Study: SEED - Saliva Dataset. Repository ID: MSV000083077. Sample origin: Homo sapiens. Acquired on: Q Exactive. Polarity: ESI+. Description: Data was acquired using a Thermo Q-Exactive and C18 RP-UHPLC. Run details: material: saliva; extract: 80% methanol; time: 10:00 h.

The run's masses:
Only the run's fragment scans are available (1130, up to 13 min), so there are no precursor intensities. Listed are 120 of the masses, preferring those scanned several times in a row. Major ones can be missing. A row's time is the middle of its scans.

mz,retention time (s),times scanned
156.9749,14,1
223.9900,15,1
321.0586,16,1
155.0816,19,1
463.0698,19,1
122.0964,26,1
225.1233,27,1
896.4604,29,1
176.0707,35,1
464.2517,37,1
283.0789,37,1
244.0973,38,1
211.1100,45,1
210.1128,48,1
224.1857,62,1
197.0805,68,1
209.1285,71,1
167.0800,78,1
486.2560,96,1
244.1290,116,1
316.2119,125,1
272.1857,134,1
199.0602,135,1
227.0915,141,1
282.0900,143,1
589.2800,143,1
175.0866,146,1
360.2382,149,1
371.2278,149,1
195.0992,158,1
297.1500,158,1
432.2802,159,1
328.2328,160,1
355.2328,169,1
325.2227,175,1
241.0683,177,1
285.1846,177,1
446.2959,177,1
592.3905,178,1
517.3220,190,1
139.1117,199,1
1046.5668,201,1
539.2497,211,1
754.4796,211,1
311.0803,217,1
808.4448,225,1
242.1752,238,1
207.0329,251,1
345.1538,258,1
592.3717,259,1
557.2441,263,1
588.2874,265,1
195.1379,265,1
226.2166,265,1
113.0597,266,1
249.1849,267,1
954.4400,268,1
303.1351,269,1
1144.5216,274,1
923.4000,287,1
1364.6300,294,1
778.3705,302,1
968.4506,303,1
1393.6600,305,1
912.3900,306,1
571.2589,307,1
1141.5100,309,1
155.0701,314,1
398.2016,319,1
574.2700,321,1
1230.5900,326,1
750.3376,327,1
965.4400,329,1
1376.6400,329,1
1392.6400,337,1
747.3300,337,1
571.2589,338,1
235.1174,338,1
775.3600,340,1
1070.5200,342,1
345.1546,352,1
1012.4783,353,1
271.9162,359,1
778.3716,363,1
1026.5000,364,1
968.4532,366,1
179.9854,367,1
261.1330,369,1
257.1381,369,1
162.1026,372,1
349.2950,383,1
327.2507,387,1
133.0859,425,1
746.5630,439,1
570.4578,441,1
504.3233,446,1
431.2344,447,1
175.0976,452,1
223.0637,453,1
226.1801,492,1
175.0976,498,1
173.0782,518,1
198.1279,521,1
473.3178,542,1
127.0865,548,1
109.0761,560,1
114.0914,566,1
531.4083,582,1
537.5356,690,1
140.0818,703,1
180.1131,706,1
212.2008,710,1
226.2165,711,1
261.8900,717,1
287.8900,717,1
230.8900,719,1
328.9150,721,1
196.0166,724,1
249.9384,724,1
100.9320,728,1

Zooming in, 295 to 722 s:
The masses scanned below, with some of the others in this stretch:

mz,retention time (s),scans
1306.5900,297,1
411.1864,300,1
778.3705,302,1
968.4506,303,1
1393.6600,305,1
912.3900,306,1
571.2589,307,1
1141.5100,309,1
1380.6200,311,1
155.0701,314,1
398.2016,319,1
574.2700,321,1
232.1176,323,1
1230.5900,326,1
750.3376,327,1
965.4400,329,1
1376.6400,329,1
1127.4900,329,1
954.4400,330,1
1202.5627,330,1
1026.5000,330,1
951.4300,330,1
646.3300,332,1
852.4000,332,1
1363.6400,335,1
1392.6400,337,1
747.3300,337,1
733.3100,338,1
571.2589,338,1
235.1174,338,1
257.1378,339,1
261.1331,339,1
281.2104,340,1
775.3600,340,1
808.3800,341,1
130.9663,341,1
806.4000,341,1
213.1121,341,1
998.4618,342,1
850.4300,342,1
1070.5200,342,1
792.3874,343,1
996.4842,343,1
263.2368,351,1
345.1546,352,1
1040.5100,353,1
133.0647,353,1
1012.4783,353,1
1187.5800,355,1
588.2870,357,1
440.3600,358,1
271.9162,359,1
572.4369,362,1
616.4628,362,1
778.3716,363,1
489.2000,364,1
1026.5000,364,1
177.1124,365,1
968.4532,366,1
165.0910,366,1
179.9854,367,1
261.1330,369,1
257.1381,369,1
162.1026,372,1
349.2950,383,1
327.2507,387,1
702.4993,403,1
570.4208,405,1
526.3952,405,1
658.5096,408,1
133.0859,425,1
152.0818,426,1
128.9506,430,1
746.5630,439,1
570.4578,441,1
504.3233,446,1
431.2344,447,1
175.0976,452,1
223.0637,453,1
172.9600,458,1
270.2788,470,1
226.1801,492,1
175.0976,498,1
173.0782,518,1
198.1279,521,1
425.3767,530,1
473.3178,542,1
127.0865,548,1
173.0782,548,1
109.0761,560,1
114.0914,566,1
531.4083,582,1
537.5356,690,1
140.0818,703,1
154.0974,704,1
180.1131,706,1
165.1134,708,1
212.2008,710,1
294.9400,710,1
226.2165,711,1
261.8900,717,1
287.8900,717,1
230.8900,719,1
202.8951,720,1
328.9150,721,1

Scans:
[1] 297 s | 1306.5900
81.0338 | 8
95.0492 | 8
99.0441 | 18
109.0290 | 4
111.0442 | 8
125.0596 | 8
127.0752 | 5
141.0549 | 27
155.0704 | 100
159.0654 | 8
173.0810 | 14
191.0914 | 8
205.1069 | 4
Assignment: By mass alone: 173.0810 C8H13O4+, 159.0654 C7H11O4+, 155.0704 C8H11O3+, 141.0549 C7H9O3+, 125.0596 C7H9O2+, 111.0442 C6H7O2+, 99.0441 C5H7O2+, 95.0492 C6H7O+, 81.0338 C5H5O+. Formula: undetermined. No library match.

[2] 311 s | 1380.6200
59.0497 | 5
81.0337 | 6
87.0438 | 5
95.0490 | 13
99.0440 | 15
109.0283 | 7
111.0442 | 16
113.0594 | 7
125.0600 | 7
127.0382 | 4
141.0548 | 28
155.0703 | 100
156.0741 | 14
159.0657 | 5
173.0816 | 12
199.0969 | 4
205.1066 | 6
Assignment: By mass alone: 155.0703 C8H11O3+, 141.0548 C7H9O3+, 125.0600 C7H9O2+, 111.0442 C6H7O2+, 109.0283 C6H5O2+, 99.0440 C5H7O2+, 95.0490 C6H7O+, 81.0337 C5H5O+, 59.0497 C3H7O+. Formula: undetermined. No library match.

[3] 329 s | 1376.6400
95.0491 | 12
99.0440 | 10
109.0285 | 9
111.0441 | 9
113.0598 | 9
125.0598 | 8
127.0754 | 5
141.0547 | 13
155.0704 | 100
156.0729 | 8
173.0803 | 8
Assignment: By mass alone: 155.0704 C8H11O3+, 141.0547 C7H9O3+, 125.0598 C7H9O2+, 113.0598 C6H9O2+, 111.0441 C6H7O2+, 109.0285 C6H5O2+, 99.0440 C5H7O2+, 95.0491 C6H7O+. Formula: undetermined. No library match.

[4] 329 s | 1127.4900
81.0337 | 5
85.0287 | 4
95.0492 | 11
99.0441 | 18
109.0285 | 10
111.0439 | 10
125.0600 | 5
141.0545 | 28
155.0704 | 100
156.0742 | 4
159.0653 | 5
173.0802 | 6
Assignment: [M+H]+ of C54H78O25; a weak lead is Demethyl chromomycin A4, COC(C(=O)C(O)C(C)O)C1Cc2cc3cc(OC4CC(OC5CC(O)C(OC)C(C)O5)C(OC(C)=O)C(C)O4)c(C)c(O)c3c(O)c2C(=O)C1OC1CC(OC2CC(OC3CC(C)(O)C(O)C(C)O3)C(O)C(C)O2)C(O)CO1 or something close to it.
Peak formulas, by exact mass:
  81.0337: C5H5O+
  85.0287: C4H5O2+
  95.0492: C6H7O+
  99.0441: C5H7O2+
  109.0285: C6H5O2+
  111.0439: C6H7O2+
  125.0600: C7H9O2+
  141.0545: C7H9O3+
  155.0704: C8H11O3+
  159.0653: C7H11O4+
  173.0802: C8H13O4+

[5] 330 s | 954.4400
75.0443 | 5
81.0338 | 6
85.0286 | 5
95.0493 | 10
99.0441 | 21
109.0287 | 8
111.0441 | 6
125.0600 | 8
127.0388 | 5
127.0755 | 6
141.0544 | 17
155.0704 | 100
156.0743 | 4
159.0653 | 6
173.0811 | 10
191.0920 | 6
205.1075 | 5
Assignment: By mass alone: 173.0811 C8H13O4+, 159.0653 C7H11O4+, 155.0704 C8H11O3+, 141.0544 C7H9O3+, 127.0755 C7H11O2+, 127.0388 C6H7O3+, 125.0600 C7H9O2+, 111.0441 C6H7O2+, 109.0287 C6H5O2+, 99.0441 C5H7O2+, 95.0493 C6H7O+, 81.0338 C5H5O+, 75.0443 C3H7O2+. Formula: undetermined. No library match.

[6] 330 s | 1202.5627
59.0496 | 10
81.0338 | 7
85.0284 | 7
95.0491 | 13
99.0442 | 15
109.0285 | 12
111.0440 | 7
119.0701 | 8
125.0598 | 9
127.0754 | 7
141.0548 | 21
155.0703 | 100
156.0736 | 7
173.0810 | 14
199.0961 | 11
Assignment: By mass alone: 173.0810 C8H13O4+, 155.0703 C8H11O3+, 141.0548 C7H9O3+, 127.0754 C7H11O2+, 125.0598 C7H9O2+, 119.0701 C5H11O3+, 111.0440 C6H7O2+, 109.0285 C6H5O2+, 99.0442 C5H7O2+, 95.0491 C6H7O+, 85.0284 C4H5O2+, 81.0338 C5H5O+, 59.0496 C3H7O+. Formula: undetermined. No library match.

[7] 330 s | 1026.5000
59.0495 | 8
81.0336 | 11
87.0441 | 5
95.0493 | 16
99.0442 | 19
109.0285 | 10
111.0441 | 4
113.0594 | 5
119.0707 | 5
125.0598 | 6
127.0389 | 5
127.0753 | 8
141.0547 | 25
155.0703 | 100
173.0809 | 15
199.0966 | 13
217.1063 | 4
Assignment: By mass alone: 155.0703 C8H11O3+, 141.0547 C7H9O3+, 127.0753 C7H11O2+, 127.0389 C6H7O3+, 125.0598 C7H9O2+, 113.0594 C6H9O2+, 109.0285 C6H5O2+, 99.0442 C5H7O2+, 95.0493 C6H7O+, 87.0441 C4H7O2+, 81.0336 C5H5O+, 59.0495 C3H7O+. Formula: undetermined. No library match.

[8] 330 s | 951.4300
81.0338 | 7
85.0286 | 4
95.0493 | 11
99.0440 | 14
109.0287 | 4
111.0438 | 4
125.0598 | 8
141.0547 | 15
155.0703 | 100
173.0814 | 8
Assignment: By mass alone: 155.0703 C8H11O3+, 141.0547 C7H9O3+, 125.0598 C7H9O2+, 99.0440 C5H7O2+, 95.0493 C6H7O+, 81.0338 C5H5O+. Formula: undetermined. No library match.

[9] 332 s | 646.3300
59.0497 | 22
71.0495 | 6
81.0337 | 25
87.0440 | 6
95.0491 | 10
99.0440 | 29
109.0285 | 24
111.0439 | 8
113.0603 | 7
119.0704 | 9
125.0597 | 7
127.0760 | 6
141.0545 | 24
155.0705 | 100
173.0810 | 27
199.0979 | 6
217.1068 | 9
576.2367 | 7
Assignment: Best ion formula, uncertain: C27H52NO16+.
Peak formulas, by exact mass:
  59.0497: C3H7O+
  71.0495: C4H7O+
  81.0337: C5H5O+
  87.0440: C4H7O2+
  95.0491: C6H7O+
  99.0440: C5H7O2+
  109.0285: C6H5O2+
  111.0439: C6H7O2+
  113.0603: C6H9O2+
  119.0704: C5H11O3+
  125.0597: C7H9O2+
  127.0760: C7H11O2+
  141.0545: C7H9O3+
  155.0705: C8H11O3+
  173.0810: C8H13O4+
  217.1068: C10H17O5+

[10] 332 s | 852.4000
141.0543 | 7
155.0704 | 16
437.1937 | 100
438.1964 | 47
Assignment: Best ion formula, uncertain: C47H58N5O8S+.
Peak formulas, by exact mass:
  141.0543: C7H9O3+
  155.0704: C8H11O3+
Ranked candidates for C47H57N5O8S [M+H]+:
  C=CC=C(COC(=O)C(C)(C)COC(C)(C)CCNC(=O)CCCC1SCC2NC(=O)NC21)c1cccc(NC(=O)c2ccc(N3C(=O)C4C5C=CC(C5)C4C3=O)cc2)c1C, p=34%
  other, p=66%

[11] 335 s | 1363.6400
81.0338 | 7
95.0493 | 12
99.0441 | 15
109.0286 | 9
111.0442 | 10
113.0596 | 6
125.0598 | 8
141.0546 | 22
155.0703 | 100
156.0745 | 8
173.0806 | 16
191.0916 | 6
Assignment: By mass alone: 155.0703 C8H11O3+, 141.0546 C7H9O3+, 125.0598 C7H9O2+, 113.0596 C6H9O2+, 111.0442 C6H7O2+, 109.0286 C6H5O2+, 99.0441 C5H7O2+, 95.0493 C6H7O+, 81.0338 C5H5O+. Formula: undetermined. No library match.

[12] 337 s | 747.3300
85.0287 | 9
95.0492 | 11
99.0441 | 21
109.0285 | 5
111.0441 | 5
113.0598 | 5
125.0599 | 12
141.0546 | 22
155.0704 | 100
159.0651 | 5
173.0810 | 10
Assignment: By mass alone: 173.0810 C8H13O4+, 155.0704 C8H11O3+, 141.0546 C7H9O3+, 125.0599 C7H9O2+, 111.0441 C6H7O2+, 99.0441 C5H7O2+, 95.0492 C6H7O+, 85.0287 C4H5O2+. Candidate ion formulas, none certain: C31H55O20+ 0.32. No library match.

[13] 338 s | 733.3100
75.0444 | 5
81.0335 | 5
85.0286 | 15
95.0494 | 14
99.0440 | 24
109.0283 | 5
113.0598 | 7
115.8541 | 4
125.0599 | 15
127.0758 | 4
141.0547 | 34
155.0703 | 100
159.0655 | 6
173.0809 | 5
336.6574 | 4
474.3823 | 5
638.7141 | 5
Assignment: Candidate ion formulas, none certain: C34H53O15S+ 0.76. The first would be C34H52O15S as [M+H]+. If C34H53O15S+: assigned ions: 173.0809 C8H13O4+, 159.0655 C7H11O4+, 155.0703 C8H11O3+, 141.0547 C7H9O3+, 127.0758 C7H11O2+, 125.0599 C7H9O2+, 113.0598 C6H9O2+, 109.0283 C6H5O2+, 99.0440 C5H7O2+, 95.0494 C6H7O+, 85.0286 C4H5O2+, 81.0335 C5H5O+, 75.0444 C3H7O2+. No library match.

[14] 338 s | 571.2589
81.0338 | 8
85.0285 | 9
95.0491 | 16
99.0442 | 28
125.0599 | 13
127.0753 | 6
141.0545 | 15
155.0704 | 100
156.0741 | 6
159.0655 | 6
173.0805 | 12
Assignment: Best ion formula, uncertain: C24H43O15+.
Peak formulas, by exact mass:
  81.0338: C5H5O+
  85.0285: C4H5O2+
  95.0491: C6H7O+
  99.0442: C5H7O2+
  125.0599: C7H9O2+
  127.0753: C7H11O2+
  141.0545: C7H9O3+
  155.0704: C8H11O3+
  159.0655: C7H11O4+
  173.0805: C8H13O4+

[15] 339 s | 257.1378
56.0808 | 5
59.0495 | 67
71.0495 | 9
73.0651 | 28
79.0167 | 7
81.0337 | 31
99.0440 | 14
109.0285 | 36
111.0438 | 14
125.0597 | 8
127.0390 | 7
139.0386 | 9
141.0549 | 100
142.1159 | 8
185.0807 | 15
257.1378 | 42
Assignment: Candidate ion formulas, none certain: C13H21O5+ 0.59. The first would be C13H20O5 as [M+H]+. If C13H21O5+: fragments: 185.0807 C9H13O4+, 141.0549 C7H9O3+, 139.0386 C7H7O3+, 127.0390 C6H7O3+, 125.0597 C7H9O2+, 111.0438 C6H7O2+, 109.0285 C6H5O2+, 99.0440 C5H7O2+, 81.0337 C5H5O+, 73.0651 C4H9O+, 71.0495 C4H7O+, 59.0495 C3H7O+. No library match.

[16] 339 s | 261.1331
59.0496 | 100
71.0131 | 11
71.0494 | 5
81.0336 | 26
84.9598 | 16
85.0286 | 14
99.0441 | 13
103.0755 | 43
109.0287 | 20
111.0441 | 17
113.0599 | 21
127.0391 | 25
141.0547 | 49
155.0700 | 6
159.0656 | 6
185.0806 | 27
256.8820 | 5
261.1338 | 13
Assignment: Best ion formula, uncertain: C12H21O6+.
Peak formulas, by exact mass:
  59.0496: C3H7O+
  71.0131: C3H3O2+
  71.0494: C4H7O+
  81.0336: C5H5O+
  85.0286: C4H5O2+
  99.0441: C5H7O2+
  103.0755: C5H11O2+
  109.0287: C6H5O2+
  111.0441: C6H7O2+
  113.0599: C6H9O2+
  127.0391: C6H7O3+
  141.0547: C7H9O3+
  155.0700: C8H11O3+
  159.0656: C7H11O4+
  185.0806: C9H13O4+ (C3H8O2 lost)
  261.1338: precursor

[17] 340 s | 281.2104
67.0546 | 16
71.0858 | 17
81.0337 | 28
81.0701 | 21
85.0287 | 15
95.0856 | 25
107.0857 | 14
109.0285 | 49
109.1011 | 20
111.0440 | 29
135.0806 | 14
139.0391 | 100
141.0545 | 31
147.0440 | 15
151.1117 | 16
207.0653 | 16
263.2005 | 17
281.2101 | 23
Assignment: Ion C17H29O3+, likely [M+H]+ of C17H28O3; structure open.
Peak formulas, by exact mass:
  67.0546: C5H7+
  71.0858: C5H11+
  81.0337: C5H5O+
  81.0701: C6H9+
  85.0287: C4H5O2+
  95.0856: C7H11+
  107.0857: C8H11+
  109.0285: C6H5O2+
  109.1011: C8H13+
  111.0440: C6H7O2+
  135.0806: C9H11O+
  139.0391: C7H7O3+
  141.0545: C7H9O3+
  151.1117: C10H15O+
  263.2005: C17H27O2+ (H2O lost)
  281.2101: precursor

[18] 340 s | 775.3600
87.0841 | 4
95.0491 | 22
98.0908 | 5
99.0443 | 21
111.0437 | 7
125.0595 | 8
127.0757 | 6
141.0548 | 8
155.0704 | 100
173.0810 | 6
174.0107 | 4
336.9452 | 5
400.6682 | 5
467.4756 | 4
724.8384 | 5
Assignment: By mass alone: 173.0810 C8H13O4+, 155.0704 C8H11O3+, 141.0548 C7H9O3+, 127.0757 C7H11O2+, 125.0595 C7H9O2+, 99.0443 C5H7O2+, 95.0491 C6H7O+. Formula: undetermined. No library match.

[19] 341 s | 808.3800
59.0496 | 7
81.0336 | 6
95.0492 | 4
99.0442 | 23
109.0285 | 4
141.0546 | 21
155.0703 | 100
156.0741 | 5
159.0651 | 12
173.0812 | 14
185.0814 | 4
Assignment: By mass alone: 155.0703 C8H11O3+, 141.0546 C7H9O3+, 99.0442 C5H7O2+, 81.0336 C5H5O+, 59.0496 C3H7O+. Formula: undetermined. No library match.

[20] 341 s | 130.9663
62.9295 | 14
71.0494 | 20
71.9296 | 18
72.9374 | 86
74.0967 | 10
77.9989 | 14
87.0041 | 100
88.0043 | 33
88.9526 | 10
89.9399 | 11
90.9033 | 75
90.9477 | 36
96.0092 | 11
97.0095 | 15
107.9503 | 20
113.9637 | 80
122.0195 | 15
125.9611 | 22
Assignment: Probably not a sample metabolite as such: iron adduct ion, FeC2H5NO2+.

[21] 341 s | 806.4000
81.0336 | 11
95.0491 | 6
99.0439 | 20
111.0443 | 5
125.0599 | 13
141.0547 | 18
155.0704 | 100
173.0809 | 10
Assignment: By mass alone: 173.0809 C8H13O4+, 155.0704 C8H11O3+, 141.0547 C7H9O3+, 125.0599 C7H9O2+, 99.0439 C5H7O2+, 95.0491 C6H7O+, 81.0336 C5H5O+. Formula: undetermined. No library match.

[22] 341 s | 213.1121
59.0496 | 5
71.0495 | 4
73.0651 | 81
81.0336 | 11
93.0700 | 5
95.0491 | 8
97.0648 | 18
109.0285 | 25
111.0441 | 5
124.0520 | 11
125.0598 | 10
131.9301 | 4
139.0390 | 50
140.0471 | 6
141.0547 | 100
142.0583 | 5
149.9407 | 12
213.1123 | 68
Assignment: Ion C11H17O4+, likely [M+H]+ of C11H16O4; structure open.
Peak formulas, by exact mass:
  59.0496: C3H7O+
  71.0495: C4H7O+
  73.0651: C4H9O+
  81.0336: C5H5O+
  93.0700: C7H9+
  95.0491: C6H7O+
  97.0648: C6H9O+
  109.0285: C6H5O2+
  111.0441: C6H7O2+
  124.0520: C7H8O2+•
  125.0598: C7H9O2+ (C4H8O2 lost)
  139.0390: C7H7O3+ (C4H10O lost)
  141.0547: C7H9O3+ (C4H8O lost)
  213.1123: precursor

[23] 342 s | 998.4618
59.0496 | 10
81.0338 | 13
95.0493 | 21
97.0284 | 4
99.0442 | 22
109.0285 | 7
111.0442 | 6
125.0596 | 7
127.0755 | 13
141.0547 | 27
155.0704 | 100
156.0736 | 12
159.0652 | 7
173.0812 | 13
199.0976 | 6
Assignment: By mass alone: 155.0704 C8H11O3+, 141.0547 C7H9O3+, 127.0755 C7H11O2+, 125.0596 C7H9O2+, 111.0442 C6H7O2+, 109.0285 C6H5O2+, 99.0442 C5H7O2+, 95.0493 C6H7O+, 81.0338 C5H5O+, 59.0496 C3H7O+. Formula: undetermined. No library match.

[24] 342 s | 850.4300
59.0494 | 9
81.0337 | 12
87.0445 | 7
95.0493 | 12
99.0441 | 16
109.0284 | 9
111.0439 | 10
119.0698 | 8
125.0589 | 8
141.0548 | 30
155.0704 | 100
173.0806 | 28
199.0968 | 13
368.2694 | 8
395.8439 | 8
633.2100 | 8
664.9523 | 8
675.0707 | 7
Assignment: By mass alone: 155.0704 C8H11O3+, 141.0548 C7H9O3+, 119.0698 C5H11O3+, 111.0439 C6H7O2+, 109.0284 C6H5O2+, 99.0441 C5H7O2+, 95.0493 C6H7O+, 87.0445 C4H7O2+, 81.0337 C5H5O+, 59.0494 C3H7O+. Formula: undetermined. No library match.

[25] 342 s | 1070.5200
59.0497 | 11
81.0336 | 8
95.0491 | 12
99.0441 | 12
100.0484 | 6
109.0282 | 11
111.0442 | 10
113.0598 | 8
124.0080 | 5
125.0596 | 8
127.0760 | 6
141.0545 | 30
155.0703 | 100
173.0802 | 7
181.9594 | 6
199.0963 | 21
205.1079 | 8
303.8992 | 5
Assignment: By mass alone: 155.0703 C8H11O3+, 141.0545 C7H9O3+, 127.0760 C7H11O2+, 125.0596 C7H9O2+, 113.0598 C6H9O2+, 111.0442 C6H7O2+, 109.0282 C6H5O2+, 99.0441 C5H7O2+, 95.0491 C6H7O+, 81.0336 C5H5O+, 59.0497 C3H7O+. Formula: undetermined. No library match.

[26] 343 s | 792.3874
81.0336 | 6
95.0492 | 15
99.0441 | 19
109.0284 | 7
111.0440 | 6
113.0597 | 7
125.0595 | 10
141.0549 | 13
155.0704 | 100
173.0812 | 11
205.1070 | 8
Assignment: By mass alone: 173.0812 C8H13O4+, 155.0704 C8H11O3+, 141.0549 C7H9O3+, 125.0595 C7H9O2+, 113.0597 C6H9O2+, 111.0440 C6H7O2+, 109.0284 C6H5O2+, 99.0441 C5H7O2+, 95.0492 C6H7O+, 81.0336 C5H5O+. Formula: undetermined. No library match.

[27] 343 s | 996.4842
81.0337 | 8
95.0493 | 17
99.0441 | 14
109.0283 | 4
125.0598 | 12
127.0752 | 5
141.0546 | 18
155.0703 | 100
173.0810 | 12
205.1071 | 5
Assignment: By mass alone: 173.0810 C8H13O4+, 155.0703 C8H11O3+, 141.0546 C7H9O3+, 125.0598 C7H9O2+, 99.0441 C5H7O2+, 95.0493 C6H7O+, 81.0337 C5H5O+. Formula: undetermined. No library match.

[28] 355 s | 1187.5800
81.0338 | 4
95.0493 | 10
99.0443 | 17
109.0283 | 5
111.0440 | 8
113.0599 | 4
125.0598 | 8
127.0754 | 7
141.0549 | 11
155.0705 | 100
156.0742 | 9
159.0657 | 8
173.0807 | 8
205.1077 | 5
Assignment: By mass alone: 155.0705 C8H11O3+, 141.0549 C7H9O3+, 127.0754 C7H11O2+, 125.0598 C7H9O2+, 111.0440 C6H7O2+, 99.0443 C5H7O2+, 95.0493 C6H7O+. Formula: undetermined. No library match.

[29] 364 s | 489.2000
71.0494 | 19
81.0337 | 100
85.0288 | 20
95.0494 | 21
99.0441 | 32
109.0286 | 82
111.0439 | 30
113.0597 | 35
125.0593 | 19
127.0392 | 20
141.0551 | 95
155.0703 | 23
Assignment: By mass alone: 155.0703 C8H11O3+, 141.0551 C7H9O3+, 127.0392 C6H7O3+, 113.0597 C6H9O2+, 111.0439 C6H7O2+, 109.0286 C6H5O2+, 99.0441 C5H7O2+, 95.0494 C6H7O+, 85.0288 C4H5O2+, 81.0337 C5H5O+, 71.0494 C4H7O+. Candidate ion formulas, none certain: C26H30N2NaO6+ 0.09. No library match.

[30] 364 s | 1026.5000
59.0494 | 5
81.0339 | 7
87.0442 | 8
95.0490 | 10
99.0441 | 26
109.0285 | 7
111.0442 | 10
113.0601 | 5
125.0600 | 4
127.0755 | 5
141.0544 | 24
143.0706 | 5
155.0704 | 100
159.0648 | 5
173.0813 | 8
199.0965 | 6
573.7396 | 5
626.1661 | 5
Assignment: By mass alone: 155.0704 C8H11O3+, 143.0706 C7H11O3+, 141.0544 C7H9O3+, 127.0755 C7H11O2+, 113.0601 C6H9O2+, 111.0442 C6H7O2+, 109.0285 C6H5O2+, 99.0441 C5H7O2+, 95.0490 C6H7O+, 87.0442 C4H7O2+, 81.0339 C5H5O+, 59.0494 C3H7O+. Formula: undetermined. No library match.

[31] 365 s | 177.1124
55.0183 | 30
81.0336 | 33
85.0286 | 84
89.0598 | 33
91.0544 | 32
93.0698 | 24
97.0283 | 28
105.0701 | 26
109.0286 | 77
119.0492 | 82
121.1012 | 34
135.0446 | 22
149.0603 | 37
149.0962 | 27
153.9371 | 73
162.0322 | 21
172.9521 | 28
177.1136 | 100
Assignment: Best ion formula, uncertain: C8H17O4+. May be an in-source fragment.

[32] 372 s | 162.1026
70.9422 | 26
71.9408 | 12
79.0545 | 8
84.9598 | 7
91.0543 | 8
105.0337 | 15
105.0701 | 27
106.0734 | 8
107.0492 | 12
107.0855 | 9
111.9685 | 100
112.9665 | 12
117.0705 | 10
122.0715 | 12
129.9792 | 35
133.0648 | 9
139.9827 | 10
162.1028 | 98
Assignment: Best ion formula, uncertain: C9H12N3+. Much of the strong signal is not assigned to this ion.

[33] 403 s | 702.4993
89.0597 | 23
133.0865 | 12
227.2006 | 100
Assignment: [M+NH4]+ of C34H68O13; probably CCCCCCCCCCCC(=O)OCCOCCOCCOCCOCCOCCOCCOCCOCCOCCOCCO or a near isomer. Class: Fatty Acyls.
Peak formulas, by exact mass:
  89.0597: C4H9O2+
  133.0865: C6H13O3+
  227.2006: C14H27O2+

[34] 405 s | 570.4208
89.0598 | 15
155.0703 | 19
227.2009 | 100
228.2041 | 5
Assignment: [M+NH4]+ of C28H56O10; probably CCCCCCCCCCCC(=O)OCCOCCOCCOCCOCCOCCOCCOCCO or a near isomer. Class: Fatty Acyls.
Peak formulas, by exact mass:
  89.0598: C4H9O2+
  155.0703: C8H11O3+
  227.2009: C14H27O2+

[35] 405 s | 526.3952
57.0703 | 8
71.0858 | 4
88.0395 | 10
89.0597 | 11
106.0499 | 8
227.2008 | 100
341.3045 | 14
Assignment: [M+NH4]+ of C26H52O9; probably CCCCCCCCCCCC(=O)OCCOCCOCCOCCOCCOCCOCCO or a near isomer. Class: Fatty Acyls.
Peak formulas, by exact mass:
  57.0703: C4H9+
  71.0858: C5H11+
  89.0597: C4H9O2+
  227.2008: C14H27O2+

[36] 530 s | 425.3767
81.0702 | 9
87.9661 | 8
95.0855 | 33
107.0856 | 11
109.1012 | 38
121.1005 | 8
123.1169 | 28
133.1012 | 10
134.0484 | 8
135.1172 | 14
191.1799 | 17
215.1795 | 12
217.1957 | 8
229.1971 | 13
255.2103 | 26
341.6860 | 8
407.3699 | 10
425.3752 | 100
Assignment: Candidate ion formulas, none certain: C30H49O+ 0.75. If C30H49O+: assigned product ions: 255.2103 C19H27+, 217.1957 C16H25+, 215.1795 C16H23+, 191.1799 C14H23+, 135.1172 C10H15+, 133.1012 C10H13+, 123.1169 C9H15+, 121.1005 C9H13+, 109.1012 C8H13+, 107.0856 C8H11+, 95.0855 C7H11+, 81.0702 C6H9+. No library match.

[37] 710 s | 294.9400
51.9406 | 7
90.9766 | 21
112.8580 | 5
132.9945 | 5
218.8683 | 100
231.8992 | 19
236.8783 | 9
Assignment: Likely salt cluster ion.

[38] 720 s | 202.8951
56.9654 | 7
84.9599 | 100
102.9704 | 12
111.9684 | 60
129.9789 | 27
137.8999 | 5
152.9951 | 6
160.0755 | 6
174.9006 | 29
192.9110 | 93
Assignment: Likely inorganic or metal-containing ion.

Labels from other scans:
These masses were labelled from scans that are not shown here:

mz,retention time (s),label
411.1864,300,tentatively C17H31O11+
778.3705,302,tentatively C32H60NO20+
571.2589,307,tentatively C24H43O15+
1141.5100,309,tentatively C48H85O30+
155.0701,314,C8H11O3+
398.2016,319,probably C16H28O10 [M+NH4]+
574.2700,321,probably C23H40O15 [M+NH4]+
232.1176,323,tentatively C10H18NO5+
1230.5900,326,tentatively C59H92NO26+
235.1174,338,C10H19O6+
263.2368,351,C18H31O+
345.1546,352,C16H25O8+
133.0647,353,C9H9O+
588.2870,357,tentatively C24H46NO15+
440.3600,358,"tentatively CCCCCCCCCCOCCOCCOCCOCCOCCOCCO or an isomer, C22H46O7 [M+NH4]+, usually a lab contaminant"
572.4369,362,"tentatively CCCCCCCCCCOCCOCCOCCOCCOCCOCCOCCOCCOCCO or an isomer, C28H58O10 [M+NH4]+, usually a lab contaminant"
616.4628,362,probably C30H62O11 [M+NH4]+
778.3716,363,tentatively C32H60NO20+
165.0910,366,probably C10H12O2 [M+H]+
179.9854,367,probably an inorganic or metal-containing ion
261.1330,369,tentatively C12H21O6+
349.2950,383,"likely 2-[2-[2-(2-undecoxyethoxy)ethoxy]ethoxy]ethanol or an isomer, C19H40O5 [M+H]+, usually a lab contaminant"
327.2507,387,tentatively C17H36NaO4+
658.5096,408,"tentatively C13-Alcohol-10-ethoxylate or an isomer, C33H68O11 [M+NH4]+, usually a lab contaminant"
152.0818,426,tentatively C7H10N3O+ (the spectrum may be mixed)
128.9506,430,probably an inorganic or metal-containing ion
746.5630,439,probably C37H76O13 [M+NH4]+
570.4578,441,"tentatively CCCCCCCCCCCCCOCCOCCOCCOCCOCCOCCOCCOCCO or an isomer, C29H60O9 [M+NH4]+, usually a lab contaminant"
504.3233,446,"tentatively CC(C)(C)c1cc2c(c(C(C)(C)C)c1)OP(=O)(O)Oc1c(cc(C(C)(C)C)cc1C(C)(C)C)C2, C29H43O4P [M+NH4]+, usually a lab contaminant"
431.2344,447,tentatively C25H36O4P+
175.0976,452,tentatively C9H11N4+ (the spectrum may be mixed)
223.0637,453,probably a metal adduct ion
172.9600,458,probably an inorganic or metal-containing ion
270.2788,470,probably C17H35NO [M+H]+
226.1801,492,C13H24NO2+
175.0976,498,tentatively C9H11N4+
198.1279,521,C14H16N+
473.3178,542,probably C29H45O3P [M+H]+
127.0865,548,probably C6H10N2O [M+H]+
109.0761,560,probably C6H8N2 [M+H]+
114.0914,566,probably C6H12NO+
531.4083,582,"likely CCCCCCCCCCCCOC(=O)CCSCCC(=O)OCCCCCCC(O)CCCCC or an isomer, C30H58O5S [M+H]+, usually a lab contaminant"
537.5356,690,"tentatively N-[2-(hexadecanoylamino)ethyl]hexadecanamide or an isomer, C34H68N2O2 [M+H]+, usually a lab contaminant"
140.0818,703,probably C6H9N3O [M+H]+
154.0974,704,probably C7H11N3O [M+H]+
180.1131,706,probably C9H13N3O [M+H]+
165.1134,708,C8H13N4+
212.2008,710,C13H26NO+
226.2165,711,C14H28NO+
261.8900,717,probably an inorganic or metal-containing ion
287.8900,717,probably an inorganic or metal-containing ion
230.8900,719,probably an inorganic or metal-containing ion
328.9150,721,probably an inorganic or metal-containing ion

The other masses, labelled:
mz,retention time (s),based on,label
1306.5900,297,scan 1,no label
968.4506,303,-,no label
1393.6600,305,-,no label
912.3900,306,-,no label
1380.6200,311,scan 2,no label
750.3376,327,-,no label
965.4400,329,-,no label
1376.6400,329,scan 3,no label
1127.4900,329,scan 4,"tentatively Demethyl chromomycin A4 or an isomer, C54H78O25 [M+H]+"
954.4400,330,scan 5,no label
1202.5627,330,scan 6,no label
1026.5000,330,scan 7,no label
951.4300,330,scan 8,no label
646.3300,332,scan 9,tentatively C27H52NO16+
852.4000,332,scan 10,tentatively C47H58N5O8S+
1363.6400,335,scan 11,no label
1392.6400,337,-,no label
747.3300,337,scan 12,no label
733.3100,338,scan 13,no label
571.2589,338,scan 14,tentatively C24H43O15+
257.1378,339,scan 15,no label
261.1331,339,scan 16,tentatively C12H21O6+
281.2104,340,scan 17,probably C17H28O3 [M+H]+
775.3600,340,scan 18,no label
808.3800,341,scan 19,no label
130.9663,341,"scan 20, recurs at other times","probably an iron adduct ion (perhaps background, or a peak's tail)"
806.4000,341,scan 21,no label
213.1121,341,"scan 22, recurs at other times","probably C11H16O4 [M+H]+ (perhaps background, or a peak's tail)"
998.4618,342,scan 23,no label
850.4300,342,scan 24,no label
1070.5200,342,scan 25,no label
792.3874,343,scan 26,no label
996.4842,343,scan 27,no label
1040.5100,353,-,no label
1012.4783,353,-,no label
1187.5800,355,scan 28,no label
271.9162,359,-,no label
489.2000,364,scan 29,no label
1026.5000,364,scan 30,no label
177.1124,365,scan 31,tentatively C8H17O4+
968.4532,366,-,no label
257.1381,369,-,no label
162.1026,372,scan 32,tentatively C9H12N3+ (the spectrum may be mixed)
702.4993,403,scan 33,"likely CCCCCCCCCCCC(=O)OCCOCCOCCOCCOCCOCCOCCOCCOCCOCCOCCO or an isomer, C34H68O13 [M+NH4]+, usually a lab contaminant"
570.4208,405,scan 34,"likely CCCCCCCCCCCC(=O)OCCOCCOCCOCCOCCOCCOCCOCCO or an isomer, C28H56O10 [M+NH4]+, usually a lab contaminant"
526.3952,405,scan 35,"likely CCCCCCCCCCCC(=O)OCCOCCOCCOCCOCCOCCOCCO or an isomer, C26H52O9 [M+NH4]+, usually a lab contaminant"
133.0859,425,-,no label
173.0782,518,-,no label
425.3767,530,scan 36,no label
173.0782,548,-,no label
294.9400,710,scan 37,probably a salt cluster ion
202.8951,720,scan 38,probably an inorganic or metal-containing ion